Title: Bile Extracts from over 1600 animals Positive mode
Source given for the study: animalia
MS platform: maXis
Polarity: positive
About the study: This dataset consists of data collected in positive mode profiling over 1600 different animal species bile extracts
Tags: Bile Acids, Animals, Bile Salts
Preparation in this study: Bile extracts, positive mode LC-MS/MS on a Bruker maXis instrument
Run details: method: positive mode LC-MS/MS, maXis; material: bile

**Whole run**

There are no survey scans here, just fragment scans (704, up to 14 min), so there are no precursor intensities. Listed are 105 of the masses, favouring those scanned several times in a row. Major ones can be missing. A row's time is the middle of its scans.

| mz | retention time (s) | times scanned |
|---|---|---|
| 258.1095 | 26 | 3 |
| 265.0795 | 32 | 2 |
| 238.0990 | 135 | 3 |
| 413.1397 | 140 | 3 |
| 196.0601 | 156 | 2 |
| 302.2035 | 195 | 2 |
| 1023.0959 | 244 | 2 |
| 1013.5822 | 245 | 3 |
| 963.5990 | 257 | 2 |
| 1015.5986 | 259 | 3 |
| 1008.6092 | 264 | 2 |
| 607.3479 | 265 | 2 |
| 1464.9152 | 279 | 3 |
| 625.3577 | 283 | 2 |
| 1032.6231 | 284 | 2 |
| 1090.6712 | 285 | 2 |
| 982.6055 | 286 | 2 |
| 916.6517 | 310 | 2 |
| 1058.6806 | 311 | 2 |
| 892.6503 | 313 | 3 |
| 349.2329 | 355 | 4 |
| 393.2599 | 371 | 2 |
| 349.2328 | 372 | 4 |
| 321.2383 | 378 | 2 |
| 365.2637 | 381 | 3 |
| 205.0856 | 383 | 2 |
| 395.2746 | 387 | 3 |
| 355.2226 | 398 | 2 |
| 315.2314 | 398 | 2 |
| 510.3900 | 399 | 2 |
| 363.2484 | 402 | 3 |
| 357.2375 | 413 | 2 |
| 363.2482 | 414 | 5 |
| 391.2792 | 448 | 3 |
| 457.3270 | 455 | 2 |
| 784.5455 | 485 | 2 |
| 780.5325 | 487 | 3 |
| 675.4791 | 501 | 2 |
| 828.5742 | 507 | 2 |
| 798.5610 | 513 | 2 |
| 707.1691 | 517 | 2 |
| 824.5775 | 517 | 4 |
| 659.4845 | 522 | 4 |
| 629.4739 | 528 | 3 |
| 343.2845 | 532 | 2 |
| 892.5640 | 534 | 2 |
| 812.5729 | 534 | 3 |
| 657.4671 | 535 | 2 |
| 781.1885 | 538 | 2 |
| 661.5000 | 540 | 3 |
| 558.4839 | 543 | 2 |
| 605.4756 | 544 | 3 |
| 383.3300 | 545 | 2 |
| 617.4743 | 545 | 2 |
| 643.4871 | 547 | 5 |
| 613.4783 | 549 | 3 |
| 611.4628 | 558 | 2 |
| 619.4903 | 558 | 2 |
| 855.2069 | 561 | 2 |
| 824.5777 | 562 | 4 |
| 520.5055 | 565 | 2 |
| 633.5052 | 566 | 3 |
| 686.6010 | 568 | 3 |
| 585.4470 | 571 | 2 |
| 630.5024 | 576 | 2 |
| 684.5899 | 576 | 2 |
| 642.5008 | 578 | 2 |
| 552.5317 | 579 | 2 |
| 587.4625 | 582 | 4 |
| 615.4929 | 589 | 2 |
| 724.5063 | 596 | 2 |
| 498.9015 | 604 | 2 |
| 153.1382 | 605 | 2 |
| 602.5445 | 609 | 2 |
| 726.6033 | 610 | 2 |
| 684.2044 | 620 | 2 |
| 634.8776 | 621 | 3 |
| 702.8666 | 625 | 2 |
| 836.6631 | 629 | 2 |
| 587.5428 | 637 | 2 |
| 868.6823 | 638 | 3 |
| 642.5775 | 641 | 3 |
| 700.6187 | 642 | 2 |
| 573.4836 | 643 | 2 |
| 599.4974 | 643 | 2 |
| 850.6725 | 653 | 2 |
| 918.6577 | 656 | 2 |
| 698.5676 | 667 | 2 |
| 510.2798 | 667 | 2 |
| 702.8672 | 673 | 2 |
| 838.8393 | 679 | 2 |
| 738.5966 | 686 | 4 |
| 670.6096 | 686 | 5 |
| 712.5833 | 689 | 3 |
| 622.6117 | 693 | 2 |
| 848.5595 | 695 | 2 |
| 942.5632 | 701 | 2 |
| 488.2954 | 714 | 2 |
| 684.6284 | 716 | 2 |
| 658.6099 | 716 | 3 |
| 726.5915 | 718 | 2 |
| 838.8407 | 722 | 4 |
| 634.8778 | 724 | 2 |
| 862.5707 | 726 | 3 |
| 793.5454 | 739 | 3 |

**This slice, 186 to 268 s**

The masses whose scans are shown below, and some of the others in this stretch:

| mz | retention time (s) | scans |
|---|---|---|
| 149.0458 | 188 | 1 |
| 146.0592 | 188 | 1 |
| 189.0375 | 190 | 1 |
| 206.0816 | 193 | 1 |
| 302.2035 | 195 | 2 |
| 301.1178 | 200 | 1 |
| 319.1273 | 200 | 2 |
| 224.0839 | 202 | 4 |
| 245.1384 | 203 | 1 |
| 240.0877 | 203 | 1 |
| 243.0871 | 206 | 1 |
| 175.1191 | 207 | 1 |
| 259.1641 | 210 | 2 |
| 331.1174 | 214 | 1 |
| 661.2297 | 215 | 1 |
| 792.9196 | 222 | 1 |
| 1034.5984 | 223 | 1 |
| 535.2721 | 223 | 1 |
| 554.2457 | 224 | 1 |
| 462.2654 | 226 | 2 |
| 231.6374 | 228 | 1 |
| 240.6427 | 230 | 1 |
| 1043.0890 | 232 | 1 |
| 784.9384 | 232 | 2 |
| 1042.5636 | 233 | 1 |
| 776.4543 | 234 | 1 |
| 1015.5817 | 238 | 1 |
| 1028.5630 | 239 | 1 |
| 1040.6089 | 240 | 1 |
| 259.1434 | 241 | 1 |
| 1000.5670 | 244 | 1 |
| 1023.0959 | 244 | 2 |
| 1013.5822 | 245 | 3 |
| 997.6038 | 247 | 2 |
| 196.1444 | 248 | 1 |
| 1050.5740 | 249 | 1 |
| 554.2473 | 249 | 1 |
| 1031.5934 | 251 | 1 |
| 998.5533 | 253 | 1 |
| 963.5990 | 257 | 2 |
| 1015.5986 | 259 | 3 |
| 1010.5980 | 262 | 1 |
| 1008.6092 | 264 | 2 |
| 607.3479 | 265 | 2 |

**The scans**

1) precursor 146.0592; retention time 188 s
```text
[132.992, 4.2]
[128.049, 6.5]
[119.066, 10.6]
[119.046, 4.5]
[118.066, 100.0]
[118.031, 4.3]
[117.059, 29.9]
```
Composition C9H8NO+; not identified further.
Peak formulas, by exact mass: 118.066 C8H8N+ (CO lost); 128.049 C9H6N+ (H2O lost)

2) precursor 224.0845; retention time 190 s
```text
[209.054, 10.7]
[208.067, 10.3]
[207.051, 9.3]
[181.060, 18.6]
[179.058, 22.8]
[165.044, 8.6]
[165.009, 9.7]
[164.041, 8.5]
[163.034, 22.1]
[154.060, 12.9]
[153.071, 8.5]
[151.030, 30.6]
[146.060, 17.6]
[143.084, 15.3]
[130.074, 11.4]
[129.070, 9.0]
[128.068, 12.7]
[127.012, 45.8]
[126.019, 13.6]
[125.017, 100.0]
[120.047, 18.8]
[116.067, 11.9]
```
Tentative composition C12H15ClNO+. Much of the strong signal is not assigned to this ion.

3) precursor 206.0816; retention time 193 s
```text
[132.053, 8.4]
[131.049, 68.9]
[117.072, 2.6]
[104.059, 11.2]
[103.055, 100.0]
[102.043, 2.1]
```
Composition C11H12NO3+; not identified further. Likely class: Cinnamic acids and derivatives.
Peak formulas, by exact mass: 103.055 C8H7+; 131.049 C9H7O+ (C2H5NO2 lost)

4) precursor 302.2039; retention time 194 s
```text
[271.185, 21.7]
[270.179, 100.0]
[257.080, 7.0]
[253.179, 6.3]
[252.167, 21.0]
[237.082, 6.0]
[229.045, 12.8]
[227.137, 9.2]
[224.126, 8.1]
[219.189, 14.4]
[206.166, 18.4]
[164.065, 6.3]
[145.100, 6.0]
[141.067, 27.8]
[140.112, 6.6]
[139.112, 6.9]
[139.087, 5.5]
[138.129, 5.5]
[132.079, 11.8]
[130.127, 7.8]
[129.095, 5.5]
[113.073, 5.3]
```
Precursor loses CH4O to 270.179.

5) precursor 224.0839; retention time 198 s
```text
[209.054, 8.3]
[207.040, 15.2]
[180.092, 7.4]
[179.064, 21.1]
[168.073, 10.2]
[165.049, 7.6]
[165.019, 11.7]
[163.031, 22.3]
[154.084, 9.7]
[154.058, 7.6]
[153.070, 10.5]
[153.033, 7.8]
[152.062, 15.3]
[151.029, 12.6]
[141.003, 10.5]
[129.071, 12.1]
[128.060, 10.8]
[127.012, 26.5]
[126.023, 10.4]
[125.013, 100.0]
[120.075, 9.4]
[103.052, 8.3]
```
Tentative composition C12H15ClNO+. Much of the strong signal is not assigned to this ion.

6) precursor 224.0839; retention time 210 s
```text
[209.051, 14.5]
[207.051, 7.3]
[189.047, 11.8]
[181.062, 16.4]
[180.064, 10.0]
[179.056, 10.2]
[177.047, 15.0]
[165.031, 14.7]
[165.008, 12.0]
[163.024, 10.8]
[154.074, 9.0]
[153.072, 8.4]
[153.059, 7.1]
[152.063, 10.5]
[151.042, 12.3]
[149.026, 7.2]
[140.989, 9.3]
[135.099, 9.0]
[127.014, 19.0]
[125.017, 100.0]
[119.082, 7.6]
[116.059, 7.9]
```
Tentative composition C12H15ClNO+. Much of the strong signal is not assigned to this ion.

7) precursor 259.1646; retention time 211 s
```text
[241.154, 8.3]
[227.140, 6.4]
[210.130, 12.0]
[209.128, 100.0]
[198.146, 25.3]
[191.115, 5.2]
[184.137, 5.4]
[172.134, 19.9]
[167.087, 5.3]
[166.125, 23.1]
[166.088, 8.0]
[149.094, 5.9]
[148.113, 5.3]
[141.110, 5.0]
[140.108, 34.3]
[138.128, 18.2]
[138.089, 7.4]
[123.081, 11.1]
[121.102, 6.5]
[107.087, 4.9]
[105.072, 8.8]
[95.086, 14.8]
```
C12H23N2O4+; most likely C12H22N2O4 as [M+H]+. No structure assigned.
Peak formulas, by exact mass: 95.086 C7H11+; 121.102 C9H13+; 123.081 C8H11O+; 138.128 C9H16N+; 140.108 C8H14NO+; 148.113 C10H14N+; 172.134 C9H18NO2+ (C3H5NO2 lost); 209.128 C11H17N2O2+; 227.140 C11H19N2O3+ (CH4O lost); 241.154 C12H21N2O3+ (H2O lost)

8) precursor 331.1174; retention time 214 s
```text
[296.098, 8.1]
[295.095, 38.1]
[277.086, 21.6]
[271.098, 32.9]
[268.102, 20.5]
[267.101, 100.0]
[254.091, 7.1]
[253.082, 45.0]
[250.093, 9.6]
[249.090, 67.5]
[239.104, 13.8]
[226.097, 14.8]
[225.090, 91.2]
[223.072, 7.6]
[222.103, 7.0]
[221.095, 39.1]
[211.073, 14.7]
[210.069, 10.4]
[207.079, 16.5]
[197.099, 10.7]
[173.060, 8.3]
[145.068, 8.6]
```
C18H19O6+; most likely C18H18O6 as [M+H]+. No structure assigned.
Peak formulas, by exact mass: 173.060 C11H9O2+; 207.079 C15H11O+; 221.095 C16H13O+; 225.090 C15H13O2+; 249.090 C17H13O2+; 267.101 C17H15O3+ (CH2O2 + H2O lost); 271.098 C16H15O4+ (C2H4O2 lost); 277.086 C18H13O3+ (3 H2O lost); 295.095 C18H15O4+ (2 H2O lost)

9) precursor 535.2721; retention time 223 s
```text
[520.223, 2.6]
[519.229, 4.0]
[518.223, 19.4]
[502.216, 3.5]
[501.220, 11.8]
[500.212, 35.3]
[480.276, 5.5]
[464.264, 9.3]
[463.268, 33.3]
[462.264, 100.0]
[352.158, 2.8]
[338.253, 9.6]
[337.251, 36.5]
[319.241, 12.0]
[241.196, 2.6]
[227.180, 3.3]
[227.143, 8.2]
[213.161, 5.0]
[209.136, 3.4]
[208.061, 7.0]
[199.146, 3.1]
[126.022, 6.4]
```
Tentative composition C27H44NaO7S+. Another ion of the same compound would help confirm this.

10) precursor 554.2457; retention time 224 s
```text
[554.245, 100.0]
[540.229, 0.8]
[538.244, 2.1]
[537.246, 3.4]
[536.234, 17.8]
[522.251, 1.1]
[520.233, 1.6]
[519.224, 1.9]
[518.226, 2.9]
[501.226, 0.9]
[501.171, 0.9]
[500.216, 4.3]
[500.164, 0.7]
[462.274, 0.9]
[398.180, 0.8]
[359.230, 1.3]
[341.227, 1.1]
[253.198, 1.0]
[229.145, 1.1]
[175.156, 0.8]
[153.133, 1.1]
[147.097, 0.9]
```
Precursor loses H2O to 536.234, 2 H2O to 518.226, 3 H2O to 500.216.

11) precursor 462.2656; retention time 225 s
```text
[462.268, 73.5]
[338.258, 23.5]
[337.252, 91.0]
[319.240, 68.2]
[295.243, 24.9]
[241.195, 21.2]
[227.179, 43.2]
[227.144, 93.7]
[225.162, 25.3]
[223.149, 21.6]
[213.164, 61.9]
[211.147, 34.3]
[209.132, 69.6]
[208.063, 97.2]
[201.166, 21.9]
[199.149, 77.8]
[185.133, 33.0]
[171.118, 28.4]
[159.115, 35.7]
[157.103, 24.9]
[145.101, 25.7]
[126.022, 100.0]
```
Tentative composition C26H40NO4S+.
Peak formulas, by exact mass: 126.022 C2H8NO3S+; 145.101 C11H13+; 157.103 C9H17S+; 171.118 C13H15+; 185.133 C14H17+; 199.149 C15H19+; 201.166 C12H25S+; 208.063 C7H14NO4S+; 209.132 C16H17+; 211.147 C16H19+; 213.164 C16H21+; 223.149 C17H19+; 225.162 C17H21+; 227.144 C16H19O+; 227.179 C17H23+; 241.195 C18H25+; 319.240 C24H31+; 337.252 C24H33O+; 462.268 precursor

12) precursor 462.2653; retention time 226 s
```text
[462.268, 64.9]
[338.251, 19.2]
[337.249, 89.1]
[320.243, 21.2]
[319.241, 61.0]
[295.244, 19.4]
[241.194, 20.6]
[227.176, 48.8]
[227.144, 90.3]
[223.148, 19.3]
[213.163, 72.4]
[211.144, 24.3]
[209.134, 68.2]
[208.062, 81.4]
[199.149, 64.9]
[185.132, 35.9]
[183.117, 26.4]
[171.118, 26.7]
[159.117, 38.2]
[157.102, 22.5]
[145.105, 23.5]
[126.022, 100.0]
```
Tentative composition C26H40NO4S+.
Peak formulas, by exact mass: 126.022 C2H8NO3S+; 145.105 C8H17S+; 157.102 C12H13+; 159.117 C12H15+; 183.117 C14H15+; 185.132 C14H17+; 199.149 C15H19+; 208.062 C7H14NO4S+; 209.134 C16H17+; 213.163 C16H21+; 223.148 C17H19+; 227.144 C16H19O+; 241.194 C18H25+; 319.241 C24H31+; 462.268 precursor

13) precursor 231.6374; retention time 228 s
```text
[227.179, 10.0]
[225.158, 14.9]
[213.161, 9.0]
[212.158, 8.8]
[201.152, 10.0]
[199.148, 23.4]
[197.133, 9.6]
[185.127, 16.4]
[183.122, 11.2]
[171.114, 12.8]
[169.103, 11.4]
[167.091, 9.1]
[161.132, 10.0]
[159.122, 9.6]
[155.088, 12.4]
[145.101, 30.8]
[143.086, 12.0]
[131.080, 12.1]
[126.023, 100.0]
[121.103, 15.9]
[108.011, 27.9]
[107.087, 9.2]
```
Not annotated.

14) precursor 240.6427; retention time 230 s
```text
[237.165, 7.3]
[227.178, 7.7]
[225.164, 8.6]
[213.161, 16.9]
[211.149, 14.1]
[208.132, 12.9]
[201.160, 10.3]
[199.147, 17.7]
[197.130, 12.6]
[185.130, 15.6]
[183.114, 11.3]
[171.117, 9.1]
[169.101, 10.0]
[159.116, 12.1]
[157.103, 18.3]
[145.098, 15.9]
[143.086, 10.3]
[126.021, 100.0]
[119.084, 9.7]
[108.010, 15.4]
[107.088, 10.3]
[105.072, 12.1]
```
Not annotated.

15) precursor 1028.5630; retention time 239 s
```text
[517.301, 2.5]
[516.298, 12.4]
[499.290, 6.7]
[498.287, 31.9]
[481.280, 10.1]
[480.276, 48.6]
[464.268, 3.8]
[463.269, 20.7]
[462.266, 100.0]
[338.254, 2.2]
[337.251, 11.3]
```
Tentative composition C52H87N2O14S2+. What was isolated is the M+1 isotope of that ion.

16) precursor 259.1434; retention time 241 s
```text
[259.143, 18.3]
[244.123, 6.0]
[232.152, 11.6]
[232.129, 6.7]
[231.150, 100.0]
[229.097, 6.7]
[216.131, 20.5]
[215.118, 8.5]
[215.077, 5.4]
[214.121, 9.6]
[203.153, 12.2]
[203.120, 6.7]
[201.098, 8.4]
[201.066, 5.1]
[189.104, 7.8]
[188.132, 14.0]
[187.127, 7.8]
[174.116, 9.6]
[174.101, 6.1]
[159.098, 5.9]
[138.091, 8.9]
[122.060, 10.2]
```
C15H19N2O2+; most likely C15H18N2O2 as [M+H]+. No structure assigned.
Structure candidates for C15H18N2O2 [M+H]+, most likely first: 13% CCC1=C(C)C(=O)NC1=Cc1[nH]c(C=O)c(C)c1C; 87% other
Peak formulas, by exact mass: 122.060 C7H8NO+; 138.091 C8H12NO+; 189.104 C11H13N2O+ (C4H6O lost); 201.066 C11H9N2O2+ (C4H10 lost); 203.153 C13H19N2+ (C2O2 lost); 214.121 C14H16NO+ (CH3NO lost); 215.118 C13H15N2O+ (C2H4O lost); 229.097 C13H13N2O2+ (C2H6 lost); 231.150 C14H19N2O+ (CO lost); 259.143 precursor

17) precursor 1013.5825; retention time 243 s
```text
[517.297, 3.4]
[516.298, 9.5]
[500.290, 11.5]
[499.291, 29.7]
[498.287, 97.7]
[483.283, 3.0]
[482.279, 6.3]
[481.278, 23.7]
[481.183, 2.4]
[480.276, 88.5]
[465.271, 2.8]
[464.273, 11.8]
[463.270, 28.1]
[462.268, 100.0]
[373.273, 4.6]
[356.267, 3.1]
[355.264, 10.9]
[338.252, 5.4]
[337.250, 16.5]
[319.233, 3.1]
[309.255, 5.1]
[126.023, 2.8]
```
Tentative composition C52H89N2O13S2+. Another ion of the same compound would help confirm this.
Peak formulas, by exact mass: 309.255 C18H33N2O2+

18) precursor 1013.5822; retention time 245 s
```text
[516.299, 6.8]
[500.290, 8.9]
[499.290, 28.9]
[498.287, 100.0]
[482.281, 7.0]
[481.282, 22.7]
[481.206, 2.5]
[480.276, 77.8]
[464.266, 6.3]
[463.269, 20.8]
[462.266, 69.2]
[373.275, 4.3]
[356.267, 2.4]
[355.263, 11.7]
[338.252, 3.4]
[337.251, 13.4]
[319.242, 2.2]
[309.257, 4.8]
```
Tentative composition C52H89N2O13S2+. Another ion of the same compound would help confirm this.
Peak formulas, by exact mass: 309.257 C23H33+; 355.263 C24H35O2+

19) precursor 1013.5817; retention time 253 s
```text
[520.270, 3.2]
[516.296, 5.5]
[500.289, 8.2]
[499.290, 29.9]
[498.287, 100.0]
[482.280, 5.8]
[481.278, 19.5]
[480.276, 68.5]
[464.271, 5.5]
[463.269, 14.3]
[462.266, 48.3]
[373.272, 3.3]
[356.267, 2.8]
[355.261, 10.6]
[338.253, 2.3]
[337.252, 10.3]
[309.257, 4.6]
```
Tentative composition C52H89N2O13S2+. Another ion of the same compound would help confirm this.
Peak formulas, by exact mass: 309.257 C23H33+

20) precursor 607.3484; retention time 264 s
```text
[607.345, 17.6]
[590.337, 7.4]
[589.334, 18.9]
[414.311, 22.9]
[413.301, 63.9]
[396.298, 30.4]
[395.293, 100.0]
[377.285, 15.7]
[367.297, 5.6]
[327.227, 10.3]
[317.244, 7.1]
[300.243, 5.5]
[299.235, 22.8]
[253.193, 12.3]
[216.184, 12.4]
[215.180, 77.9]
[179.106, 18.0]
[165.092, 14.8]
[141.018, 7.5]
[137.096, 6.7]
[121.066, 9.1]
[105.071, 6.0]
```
Tentative composition C32H48N4NaO6+. Another ion of the same compound would help confirm this.
Peak formulas, by exact mass: 105.071 C8H9+; 121.066 C8H9O+; 137.096 C9H13O+; 165.092 C10H13O2+; 179.106 C11H15O2+; 215.180 C16H23+; 589.334 C32H46N4NaO5+ (H2O lost); 607.345 precursor

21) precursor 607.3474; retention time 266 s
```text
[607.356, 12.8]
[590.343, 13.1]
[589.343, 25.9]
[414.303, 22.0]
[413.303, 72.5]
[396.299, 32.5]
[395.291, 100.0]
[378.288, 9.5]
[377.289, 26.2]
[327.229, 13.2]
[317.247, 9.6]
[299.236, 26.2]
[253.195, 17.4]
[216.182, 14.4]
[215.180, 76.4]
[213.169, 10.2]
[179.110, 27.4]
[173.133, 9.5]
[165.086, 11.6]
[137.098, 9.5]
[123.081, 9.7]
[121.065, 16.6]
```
Tentative composition C32H48N4NaO6+. Another ion of the same compound would help confirm this.
Peak formulas, by exact mass: 121.065 C8H9O+; 123.081 C8H11O+; 165.086 C5H13N2O4+; 173.133 C13H17+; 213.169 C8H22N4NaO+; 215.180 C16H23+; 253.195 C19H25+

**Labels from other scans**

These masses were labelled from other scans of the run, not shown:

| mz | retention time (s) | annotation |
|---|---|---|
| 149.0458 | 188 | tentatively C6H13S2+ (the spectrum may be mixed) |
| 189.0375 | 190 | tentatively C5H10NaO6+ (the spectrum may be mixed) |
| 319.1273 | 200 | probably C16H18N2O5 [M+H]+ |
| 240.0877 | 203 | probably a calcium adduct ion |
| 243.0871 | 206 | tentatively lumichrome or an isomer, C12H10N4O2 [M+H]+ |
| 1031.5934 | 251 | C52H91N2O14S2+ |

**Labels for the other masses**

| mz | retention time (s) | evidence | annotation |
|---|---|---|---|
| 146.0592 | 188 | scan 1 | C9H8NO+ |
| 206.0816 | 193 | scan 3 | C11H12NO3+ |
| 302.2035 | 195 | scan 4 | no label |
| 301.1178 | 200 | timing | probably [M+H-H2O]+ of the molecule that gives 319.1273 (C16H18N2O5) |
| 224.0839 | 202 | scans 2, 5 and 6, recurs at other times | tentatively C12H15ClNO+ (the spectrum may be mixed) (perhaps background, or a peak's tail) |
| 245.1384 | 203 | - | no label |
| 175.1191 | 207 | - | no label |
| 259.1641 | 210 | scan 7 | probably C12H22N2O4 [M+H]+ |
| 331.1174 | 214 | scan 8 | probably C18H18O6 [M+H]+ |
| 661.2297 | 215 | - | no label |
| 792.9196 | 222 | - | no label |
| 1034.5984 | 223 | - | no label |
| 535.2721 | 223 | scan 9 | tentatively C27H44NaO7S+ |
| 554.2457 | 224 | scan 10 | no label |
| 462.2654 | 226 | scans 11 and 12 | tentatively C26H40NO4S+ |
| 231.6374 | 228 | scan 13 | no label |
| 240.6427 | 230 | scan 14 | no label |
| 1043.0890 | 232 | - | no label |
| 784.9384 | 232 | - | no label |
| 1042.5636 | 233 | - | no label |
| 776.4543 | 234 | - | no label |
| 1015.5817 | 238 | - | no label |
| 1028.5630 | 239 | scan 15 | perhaps an isotope peak of C52H87N2O14S2+ |
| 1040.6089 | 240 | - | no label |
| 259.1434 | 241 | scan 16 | probably C15H18N2O2 [M+H]+ |
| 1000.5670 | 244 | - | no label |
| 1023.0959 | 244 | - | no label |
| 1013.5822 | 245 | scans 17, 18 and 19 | tentatively C52H89N2O13S2+ |
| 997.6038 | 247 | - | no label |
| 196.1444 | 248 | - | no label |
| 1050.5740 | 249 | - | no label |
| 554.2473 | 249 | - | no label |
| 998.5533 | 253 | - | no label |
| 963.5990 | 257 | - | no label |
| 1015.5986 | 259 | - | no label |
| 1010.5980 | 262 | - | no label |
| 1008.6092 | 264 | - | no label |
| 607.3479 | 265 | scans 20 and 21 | tentatively C32H48N4NaO6+ |

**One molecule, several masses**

- At 200 s, 2 masses probably come from one molecule, C16H18N2O5: 319.1273 [M+H]+ and 301.1178 [M+H-H2O]+.